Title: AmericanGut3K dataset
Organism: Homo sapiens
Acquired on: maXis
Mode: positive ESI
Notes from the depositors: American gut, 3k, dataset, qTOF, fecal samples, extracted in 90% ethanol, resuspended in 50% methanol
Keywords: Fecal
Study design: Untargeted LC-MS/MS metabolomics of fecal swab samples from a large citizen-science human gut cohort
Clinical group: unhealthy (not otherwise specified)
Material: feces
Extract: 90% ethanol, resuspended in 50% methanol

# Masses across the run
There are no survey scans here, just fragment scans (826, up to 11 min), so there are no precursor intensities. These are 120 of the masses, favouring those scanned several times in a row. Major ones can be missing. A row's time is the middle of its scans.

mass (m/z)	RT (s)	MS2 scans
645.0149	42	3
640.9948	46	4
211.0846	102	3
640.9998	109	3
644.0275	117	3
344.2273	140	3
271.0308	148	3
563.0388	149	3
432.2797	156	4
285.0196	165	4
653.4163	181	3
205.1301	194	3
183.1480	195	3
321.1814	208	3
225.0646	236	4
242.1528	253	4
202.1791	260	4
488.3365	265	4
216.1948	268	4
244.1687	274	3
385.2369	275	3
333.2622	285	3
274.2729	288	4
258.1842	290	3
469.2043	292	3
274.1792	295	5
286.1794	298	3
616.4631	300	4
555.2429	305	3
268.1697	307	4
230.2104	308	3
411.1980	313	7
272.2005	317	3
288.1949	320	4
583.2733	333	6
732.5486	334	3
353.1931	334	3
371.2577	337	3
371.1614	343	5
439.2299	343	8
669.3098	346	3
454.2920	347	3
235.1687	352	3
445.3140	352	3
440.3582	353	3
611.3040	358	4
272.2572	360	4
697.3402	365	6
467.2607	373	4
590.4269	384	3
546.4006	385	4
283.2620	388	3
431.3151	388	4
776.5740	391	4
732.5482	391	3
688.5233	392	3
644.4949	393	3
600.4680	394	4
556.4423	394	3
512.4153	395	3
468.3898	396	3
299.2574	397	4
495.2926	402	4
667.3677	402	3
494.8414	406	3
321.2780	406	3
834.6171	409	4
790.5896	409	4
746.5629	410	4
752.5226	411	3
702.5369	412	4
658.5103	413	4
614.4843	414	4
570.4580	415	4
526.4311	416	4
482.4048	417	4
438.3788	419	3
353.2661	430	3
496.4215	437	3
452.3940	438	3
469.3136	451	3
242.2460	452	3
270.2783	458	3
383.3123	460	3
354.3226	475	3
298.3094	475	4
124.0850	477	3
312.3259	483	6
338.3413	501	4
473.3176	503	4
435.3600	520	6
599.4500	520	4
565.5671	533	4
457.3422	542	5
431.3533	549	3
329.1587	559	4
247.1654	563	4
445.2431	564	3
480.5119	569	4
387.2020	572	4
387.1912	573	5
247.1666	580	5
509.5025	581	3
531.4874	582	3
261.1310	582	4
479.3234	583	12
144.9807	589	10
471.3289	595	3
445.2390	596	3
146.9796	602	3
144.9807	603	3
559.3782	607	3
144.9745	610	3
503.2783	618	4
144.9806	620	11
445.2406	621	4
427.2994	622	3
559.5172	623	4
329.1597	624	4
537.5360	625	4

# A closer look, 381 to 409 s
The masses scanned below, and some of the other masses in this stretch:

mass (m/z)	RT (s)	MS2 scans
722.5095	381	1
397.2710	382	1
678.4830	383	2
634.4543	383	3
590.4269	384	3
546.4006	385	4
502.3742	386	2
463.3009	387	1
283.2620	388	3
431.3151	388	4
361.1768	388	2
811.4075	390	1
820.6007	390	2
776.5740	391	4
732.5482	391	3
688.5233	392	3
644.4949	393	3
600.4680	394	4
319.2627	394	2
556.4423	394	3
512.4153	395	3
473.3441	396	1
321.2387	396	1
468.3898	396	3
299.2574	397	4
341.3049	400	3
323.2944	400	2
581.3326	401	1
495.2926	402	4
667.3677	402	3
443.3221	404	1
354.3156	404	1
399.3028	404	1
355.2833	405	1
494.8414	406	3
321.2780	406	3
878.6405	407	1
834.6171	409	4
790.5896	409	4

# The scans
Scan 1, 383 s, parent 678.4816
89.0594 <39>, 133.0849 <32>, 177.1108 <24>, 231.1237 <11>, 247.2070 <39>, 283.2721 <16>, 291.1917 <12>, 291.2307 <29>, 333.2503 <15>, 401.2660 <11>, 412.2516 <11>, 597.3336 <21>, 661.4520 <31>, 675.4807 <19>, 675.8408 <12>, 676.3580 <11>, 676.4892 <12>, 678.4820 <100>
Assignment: The ion is C35H68NO11+. This scan alone may not settle the call. Estimated probability 0.95.
Peak formulas, by exact mass: m/z 678.4820 C35H68NO11+ (precursor) | m/z 661.4520 C35H65O11+ (NH3 lost) | m/z 412.2516 C18H38NO9+ | m/z 291.2307 C19H31O2+ | m/z 231.1237 C14H17NO2+• | m/z 177.1108 C8H17O4+ | m/z 133.0849 C6H13O3+ | m/z 89.0594 C4H9O2+

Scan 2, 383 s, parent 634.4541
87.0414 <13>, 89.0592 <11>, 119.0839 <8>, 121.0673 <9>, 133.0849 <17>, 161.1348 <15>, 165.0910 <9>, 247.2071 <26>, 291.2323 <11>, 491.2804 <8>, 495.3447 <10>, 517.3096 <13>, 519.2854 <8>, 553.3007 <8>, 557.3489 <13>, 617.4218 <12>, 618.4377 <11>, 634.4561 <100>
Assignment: Fragments with one fitting formula: 89.0592 C4H9O2+. Often a marker: 89.0592 (polyethylene glycol unit); isomers are possible.

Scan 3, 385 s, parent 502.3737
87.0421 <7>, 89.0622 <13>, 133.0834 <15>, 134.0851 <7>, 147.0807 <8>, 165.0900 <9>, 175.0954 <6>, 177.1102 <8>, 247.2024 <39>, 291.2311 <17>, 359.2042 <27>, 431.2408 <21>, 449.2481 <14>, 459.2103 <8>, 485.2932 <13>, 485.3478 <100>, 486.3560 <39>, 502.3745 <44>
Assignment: Best ion formula, uncertain: C27H52NO7+. Estimated probability 0.84.
Peak formulas, by exact mass: m/z 502.3745 C27H52NO7+ (precursor) | m/z 485.3478 C27H49O7+ (NH3 lost) | m/z 359.2042 C18H31O7+ | m/z 175.0954 C8H15O4+ | m/z 165.0900 C10H13O2+ | m/z 147.0807 C10H11O+
Chance of each structure for C27H48O7 [M+NH4]+: 38% CCCCCCCCCc1ccc(OCCOCCOCCOCCOCCOCCO)cc1 | 27% CCCCCCCCCc1ccccc1OCCOCCOCCOCCOCCOCCO | 35% something else

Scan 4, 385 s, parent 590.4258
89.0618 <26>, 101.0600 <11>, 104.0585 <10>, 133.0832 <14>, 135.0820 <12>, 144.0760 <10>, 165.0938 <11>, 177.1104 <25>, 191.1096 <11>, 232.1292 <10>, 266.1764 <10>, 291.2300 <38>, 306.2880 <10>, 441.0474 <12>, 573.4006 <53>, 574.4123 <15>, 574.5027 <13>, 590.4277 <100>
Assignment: The ion is C31H60NO9+. This scan alone may not settle the call.

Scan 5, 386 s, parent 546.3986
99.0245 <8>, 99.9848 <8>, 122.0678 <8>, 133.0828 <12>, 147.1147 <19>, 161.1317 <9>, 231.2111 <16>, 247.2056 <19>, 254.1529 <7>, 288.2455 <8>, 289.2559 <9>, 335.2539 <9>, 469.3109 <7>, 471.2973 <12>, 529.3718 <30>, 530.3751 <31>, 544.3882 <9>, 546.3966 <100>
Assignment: The ion is C29H56NO8+. This scan alone may not settle the call.

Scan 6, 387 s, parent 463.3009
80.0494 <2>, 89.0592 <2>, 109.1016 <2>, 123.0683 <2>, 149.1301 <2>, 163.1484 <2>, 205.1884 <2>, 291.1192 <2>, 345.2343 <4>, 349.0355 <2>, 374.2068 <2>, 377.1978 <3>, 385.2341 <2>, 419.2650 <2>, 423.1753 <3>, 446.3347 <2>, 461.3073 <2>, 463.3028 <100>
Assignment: Best ion formula, uncertain: C25H44NaO6+. Another ion of the same compound would help confirm this.

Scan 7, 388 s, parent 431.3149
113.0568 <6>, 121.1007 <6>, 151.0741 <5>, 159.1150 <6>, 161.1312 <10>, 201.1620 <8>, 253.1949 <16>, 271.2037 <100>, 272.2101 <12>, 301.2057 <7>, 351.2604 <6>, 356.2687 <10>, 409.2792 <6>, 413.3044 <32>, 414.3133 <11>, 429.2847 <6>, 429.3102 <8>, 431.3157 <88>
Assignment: Ion C27H43O4+, likely [M+H]+ of C27H42O4; structure open. Estimated probability 0.93. Class: Steroids and steroid derivatives.
Peak formulas, by exact mass: m/z 414.3133 C27H42O3+• | m/z 413.3044 C27H41O3+ (H2O lost) | m/z 356.2687 C24H36O2+• | m/z 271.2037 C19H27O+ | m/z 253.1949 C19H25+ | m/z 161.1312 C12H17+ | m/z 151.0741 C9H11O2+ | m/z 121.1007 C9H13+

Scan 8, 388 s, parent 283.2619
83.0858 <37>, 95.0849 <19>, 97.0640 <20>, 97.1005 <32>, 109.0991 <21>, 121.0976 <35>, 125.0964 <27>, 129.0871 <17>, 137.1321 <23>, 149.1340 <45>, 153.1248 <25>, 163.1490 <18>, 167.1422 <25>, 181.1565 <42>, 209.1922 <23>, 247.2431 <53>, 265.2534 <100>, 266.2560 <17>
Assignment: Ion C18H35O2+, likely [M+H]+ of C18H34O2; structure open.

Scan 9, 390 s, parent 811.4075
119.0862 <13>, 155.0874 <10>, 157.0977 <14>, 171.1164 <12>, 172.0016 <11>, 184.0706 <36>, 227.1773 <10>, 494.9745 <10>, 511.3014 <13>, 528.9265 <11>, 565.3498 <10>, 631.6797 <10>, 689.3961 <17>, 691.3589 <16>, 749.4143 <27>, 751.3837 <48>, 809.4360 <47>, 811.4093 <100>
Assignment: Losses from the precursor: C2H4O2 to 751.3837. Fragments with one fitting formula: 171.1164 C13H15+, 119.0862 C9H11+.

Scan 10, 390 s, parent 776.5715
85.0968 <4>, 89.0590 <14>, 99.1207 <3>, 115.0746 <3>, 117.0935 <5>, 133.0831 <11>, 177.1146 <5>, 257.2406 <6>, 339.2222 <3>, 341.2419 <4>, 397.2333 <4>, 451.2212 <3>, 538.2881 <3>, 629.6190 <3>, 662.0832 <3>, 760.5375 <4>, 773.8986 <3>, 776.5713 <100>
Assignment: Best ion formula, uncertain: C38H82NO14+. This scan alone may not settle the call.

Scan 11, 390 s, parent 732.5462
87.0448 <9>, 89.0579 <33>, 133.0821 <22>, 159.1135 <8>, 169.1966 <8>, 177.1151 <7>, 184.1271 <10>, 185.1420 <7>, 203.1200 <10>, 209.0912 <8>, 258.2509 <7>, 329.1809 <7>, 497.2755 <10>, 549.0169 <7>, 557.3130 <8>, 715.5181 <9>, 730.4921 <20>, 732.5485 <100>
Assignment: Best ion formula, uncertain: C36H78NO13+.

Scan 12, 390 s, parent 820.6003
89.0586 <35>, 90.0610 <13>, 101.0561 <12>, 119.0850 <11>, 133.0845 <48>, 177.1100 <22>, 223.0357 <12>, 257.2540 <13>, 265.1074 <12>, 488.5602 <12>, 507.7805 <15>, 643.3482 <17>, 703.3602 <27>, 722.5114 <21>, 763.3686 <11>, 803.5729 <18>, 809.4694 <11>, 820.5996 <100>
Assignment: Best ion formula, uncertain: C40H86NO15+. This scan alone may not settle the call.

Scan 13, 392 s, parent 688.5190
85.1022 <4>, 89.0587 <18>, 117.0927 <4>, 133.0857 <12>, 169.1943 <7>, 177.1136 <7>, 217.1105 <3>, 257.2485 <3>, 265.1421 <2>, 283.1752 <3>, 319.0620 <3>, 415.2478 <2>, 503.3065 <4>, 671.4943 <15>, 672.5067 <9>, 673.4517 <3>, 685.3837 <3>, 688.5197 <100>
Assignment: The ion is C34H74NO12+. Estimated probability 0.94. Class: Organooxygen compounds.
Peak formulas, by exact mass: m/z 688.5197 C34H74NO12+ (precursor) | m/z 671.4943 C34H71O12+ (NH3 lost) | m/z 503.3065 C22H47O12+ | m/z 283.1752 C12H27O7+ | m/z 265.1421 C15H21O4+ | m/z 257.2485 C16H33O2+ | m/z 217.1105 C13H15NO2+• | m/z 177.1136 C11H15NO+• | m/z 169.1943 C12H25+ | m/z 133.0857 C6H13O3+ | m/z 89.0587 C4H9O2+

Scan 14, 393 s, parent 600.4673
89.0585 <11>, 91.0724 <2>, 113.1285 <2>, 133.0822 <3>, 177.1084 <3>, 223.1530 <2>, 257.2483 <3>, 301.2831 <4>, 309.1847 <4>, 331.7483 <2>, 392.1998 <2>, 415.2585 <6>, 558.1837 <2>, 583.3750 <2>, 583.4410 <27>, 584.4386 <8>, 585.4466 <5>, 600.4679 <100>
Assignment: Best ion formula, uncertain: C30H66NO10+. Estimated probability 0.90.
Peak formulas, by exact mass: m/z 600.4679 C30H66NO10+ (precursor) | m/z 584.4386 C29H62NO10+ (CH4 lost) | m/z 583.4410 C30H63O10+ (NH3 lost) | m/z 257.2483 C16H33O2+ | m/z 223.1530 C10H23O5+ | m/z 89.0585 C4H9O2+

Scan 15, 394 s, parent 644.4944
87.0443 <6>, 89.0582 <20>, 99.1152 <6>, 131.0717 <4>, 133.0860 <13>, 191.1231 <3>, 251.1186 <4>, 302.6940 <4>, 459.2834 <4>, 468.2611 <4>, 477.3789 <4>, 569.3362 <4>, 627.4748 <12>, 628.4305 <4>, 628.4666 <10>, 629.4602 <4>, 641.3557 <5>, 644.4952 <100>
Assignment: Best ion formula, uncertain: C32H70NO11+. This scan alone may not settle the call.

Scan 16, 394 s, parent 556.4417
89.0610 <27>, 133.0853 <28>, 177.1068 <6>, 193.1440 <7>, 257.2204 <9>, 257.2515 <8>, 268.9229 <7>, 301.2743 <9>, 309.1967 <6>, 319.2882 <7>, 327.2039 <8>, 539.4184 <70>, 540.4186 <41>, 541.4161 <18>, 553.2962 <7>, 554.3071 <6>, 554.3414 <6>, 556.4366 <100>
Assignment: Ion C28H62NO9+, likely [M+NH4]+ of C28H58O9; structure open.

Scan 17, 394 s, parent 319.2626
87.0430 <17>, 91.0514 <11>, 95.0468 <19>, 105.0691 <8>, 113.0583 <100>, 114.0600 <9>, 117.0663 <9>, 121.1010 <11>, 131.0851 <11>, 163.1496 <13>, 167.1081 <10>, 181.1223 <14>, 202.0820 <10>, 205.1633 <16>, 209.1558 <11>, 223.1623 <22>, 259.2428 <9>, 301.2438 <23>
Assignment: Best ion formula, uncertain: C21H35O2+.

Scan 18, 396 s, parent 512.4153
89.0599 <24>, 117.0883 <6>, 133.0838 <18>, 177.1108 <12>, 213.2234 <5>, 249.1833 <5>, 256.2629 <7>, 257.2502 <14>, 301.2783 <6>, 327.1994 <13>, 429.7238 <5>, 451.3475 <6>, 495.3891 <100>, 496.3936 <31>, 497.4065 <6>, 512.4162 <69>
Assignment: Tentatively Dodecylheptaglycol, CCCCCCCCCCCCOCCOCCOCCOCCOCCOCCOCCO or a related isomer (C26H54O8, [M+NH4]+). Estimated probability 0.65. Class: Organooxygen compounds.
Peak formulas, by exact mass: m/z 512.4162 C26H58NO8+ (precursor) | m/z 495.3891 C26H55O8+ (NH3 lost) | m/z 327.1994 C14H31O8+ | m/z 256.2629 C16H34NO+ | m/z 249.1833 C16H25O2+ | m/z 177.1108 C8H17O4+ | m/z 89.0599 C4H9O2+

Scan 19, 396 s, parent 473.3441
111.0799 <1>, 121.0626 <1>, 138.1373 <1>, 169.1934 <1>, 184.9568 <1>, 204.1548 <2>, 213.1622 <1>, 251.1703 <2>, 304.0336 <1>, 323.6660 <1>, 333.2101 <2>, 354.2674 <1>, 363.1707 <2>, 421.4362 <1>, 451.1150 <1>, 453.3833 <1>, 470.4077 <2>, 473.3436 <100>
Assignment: Best ion formula, uncertain: C24H50NaO7+. Another ion of the same compound would help confirm this.

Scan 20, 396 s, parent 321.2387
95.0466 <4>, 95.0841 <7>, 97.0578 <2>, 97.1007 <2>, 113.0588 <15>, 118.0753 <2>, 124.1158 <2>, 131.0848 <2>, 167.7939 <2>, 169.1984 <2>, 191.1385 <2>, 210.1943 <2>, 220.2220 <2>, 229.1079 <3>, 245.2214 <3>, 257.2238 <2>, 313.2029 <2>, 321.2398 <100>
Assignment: Best ion formula, uncertain: C18H34NaO3+. This scan alone may not settle the call.

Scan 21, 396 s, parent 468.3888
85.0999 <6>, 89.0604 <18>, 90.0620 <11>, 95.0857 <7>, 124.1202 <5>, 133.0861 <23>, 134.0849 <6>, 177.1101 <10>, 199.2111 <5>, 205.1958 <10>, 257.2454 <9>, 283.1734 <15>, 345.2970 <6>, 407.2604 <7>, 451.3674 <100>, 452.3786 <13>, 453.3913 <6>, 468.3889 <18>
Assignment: Best ion formula, uncertain: C24H54NO7+. This scan alone may not settle the call.

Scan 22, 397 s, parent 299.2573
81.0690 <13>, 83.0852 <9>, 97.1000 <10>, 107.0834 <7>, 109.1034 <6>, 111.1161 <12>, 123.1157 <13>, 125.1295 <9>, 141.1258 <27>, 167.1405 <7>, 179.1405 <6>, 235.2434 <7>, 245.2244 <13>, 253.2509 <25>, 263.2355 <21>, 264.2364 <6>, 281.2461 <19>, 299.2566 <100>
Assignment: Ion C18H35O3+, likely [M+H]+ of C18H34O3; structure open. Estimated probability 0.86.
Peak formulas, by exact mass: m/z 299.2566 C18H35O3+ (precursor) | m/z 281.2461 C18H33O2+ (H2O lost) | m/z 263.2355 C18H31O+ (2 H2O lost) | m/z 253.2509 C17H33O+ (CH2O2 lost) | m/z 245.2244 C18H29+ (3 H2O lost) | m/z 123.1157 C9H15+ | m/z 111.1161 C8H15+ | m/z 97.1000 C7H13+ | m/z 83.0852 C6H11+ | m/z 81.0690 C6H9+
Chance of each structure for C18H34O3 [M+H]+: 26% 10-Oxooctadecanoic acid, CCCCCCCCC(=O)CCCCCCCCC(=O)O | 5% FA 18:1+1O, CCCCCCCCC1OC1CCCCCCCC(=O)O | 69% something else

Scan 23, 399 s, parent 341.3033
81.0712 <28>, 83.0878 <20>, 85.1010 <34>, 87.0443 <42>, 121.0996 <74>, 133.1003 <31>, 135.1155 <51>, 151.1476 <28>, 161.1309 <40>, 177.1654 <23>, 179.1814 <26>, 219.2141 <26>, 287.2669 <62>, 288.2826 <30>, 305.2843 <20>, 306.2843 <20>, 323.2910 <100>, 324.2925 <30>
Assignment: The ion is C21H41O3+. This scan alone may not settle the call.

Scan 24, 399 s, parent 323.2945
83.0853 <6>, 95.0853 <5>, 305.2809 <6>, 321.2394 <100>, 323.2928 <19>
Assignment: The ion is C21H39O2+. This scan alone may not settle the call. Some main peaks are unassigned, so the spectrum may be mixed.

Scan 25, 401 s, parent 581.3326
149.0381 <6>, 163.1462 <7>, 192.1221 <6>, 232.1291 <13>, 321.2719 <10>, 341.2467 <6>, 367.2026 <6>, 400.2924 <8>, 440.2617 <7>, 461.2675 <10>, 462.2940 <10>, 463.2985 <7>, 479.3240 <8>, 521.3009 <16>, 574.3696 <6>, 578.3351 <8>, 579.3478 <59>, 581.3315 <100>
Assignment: Best ion formula, uncertain: C31H49O10+. This scan alone may not settle the call.

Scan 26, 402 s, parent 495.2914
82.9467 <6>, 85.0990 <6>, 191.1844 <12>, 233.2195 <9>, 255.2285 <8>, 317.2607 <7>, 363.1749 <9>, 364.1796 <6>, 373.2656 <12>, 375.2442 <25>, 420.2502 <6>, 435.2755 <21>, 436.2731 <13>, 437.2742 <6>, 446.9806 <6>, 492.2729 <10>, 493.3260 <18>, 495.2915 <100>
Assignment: Best ion formula, uncertain: C25H44NaO8+. This scan alone may not settle the call.

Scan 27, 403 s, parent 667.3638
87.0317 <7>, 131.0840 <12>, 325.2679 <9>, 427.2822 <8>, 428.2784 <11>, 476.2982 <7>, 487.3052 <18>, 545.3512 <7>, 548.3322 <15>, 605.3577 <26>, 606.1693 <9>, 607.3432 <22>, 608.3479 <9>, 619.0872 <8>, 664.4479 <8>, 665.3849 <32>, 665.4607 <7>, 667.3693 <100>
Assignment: Losses from the precursor: C2H4O2 to 607.3432.

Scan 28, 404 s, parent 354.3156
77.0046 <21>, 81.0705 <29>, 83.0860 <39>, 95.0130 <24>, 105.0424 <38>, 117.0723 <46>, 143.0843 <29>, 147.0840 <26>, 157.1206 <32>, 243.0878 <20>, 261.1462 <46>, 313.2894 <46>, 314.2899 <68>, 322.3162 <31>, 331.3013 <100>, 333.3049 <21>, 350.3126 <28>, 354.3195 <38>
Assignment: Fragments with one fitting formula: 95.0130 C5H3O2+, 83.0860 C6H11+, 81.0705 C6H9+.

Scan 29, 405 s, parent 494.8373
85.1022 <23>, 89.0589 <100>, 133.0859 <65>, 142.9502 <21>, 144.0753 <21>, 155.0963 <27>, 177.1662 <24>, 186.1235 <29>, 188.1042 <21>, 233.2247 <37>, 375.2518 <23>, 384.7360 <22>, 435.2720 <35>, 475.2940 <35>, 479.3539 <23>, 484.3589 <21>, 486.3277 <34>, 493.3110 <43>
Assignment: Fragments with one fitting formula: 133.0859 C6H13O3+, 89.0589 C4H9O2+. Often a marker: 133.0859 (polyethylene glycol unit), 89.0589 (polyethylene glycol unit); isomers are possible.

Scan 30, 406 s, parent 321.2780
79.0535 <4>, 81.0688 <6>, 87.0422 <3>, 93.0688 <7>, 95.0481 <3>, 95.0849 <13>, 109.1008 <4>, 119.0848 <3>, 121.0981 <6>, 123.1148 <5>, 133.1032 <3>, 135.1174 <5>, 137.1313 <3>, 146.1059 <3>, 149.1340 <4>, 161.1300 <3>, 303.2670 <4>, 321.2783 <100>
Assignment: The ion is C21H37O2+.

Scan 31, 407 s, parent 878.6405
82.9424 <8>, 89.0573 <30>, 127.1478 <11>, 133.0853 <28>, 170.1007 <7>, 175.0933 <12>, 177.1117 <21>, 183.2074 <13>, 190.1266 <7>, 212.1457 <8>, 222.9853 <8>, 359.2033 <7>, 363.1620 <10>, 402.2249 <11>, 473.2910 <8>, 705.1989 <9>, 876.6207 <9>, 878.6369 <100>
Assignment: Best ion formula, uncertain: C43H92NO16+. This scan alone may not settle the call.

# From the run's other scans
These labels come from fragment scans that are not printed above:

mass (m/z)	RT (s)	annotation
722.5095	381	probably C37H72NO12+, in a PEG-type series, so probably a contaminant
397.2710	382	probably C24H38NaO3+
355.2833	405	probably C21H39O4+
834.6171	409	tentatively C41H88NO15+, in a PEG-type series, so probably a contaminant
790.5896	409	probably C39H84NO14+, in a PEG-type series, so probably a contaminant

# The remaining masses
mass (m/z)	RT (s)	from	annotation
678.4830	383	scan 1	probably C35H68NO11+, in a PEG-type series, so probably a contaminant
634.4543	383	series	probably an ethoxylated polymer, one of a series with steps of C2H4O
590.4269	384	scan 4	probably C31H60NO9+, in a PEG-type series, so probably a contaminant
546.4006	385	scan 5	probably C29H56NO8+, in a PEG-type series, so probably a contaminant
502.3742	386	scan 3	tentatively C27H52NO7+, in a PEG-type series, so probably a contaminant
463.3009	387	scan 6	tentatively C25H44NaO6+
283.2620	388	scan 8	probably C18H34O2 [M+H]+
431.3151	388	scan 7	probably C27H42O4 [M+H]+
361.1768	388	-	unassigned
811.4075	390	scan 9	unassigned
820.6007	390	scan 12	tentatively C40H86NO15+, in a PEG-type series, so probably a contaminant
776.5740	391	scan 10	tentatively C38H82NO14+, in a PEG-type series, so probably a contaminant
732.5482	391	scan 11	tentatively C36H78NO13+, in a PEG-type series, so probably a contaminant
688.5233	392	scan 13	C34H74NO12+, in a PEG-type series, so probably a contaminant
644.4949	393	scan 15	tentatively C32H70NO11+, in a PEG-type series, so probably a contaminant
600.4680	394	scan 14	tentatively C30H66NO10+, in a PEG-type series, so probably a contaminant
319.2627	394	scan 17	tentatively C21H35O2+
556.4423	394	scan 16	probably C28H58O9 [M+NH4]+, in a PEG-type series, so probably a contaminant
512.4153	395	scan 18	tentatively Dodecylheptaglycol or an isomer, C26H54O8 [M+NH4]+, usually a lab contaminant
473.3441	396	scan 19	tentatively C24H50NaO7+
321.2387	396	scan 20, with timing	probably [M+Na]+ of the molecule that gives 299.2574 (C18H34O3)
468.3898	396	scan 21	tentatively C24H54NO7+, in a PEG-type series, so probably a contaminant
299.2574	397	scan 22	probably C18H34O3 [M+H]+
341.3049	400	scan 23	probably C21H41O3+
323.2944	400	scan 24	probably C21H39O2+ (the spectrum may be mixed)
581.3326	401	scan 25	tentatively C31H49O10+
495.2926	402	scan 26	tentatively C25H44NaO8+
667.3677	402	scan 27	unassigned
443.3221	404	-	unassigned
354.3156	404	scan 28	unassigned
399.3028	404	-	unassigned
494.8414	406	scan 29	unassigned
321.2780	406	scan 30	probably C21H37O2+
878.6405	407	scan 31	tentatively C43H92NO16+, in a PEG-type series, so probably a contaminant

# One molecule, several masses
- At 397 s, 2 masses probably come from one molecule, C18H34O3: 299.2574 [M+H]+ and 321.2387 [M+Na]+.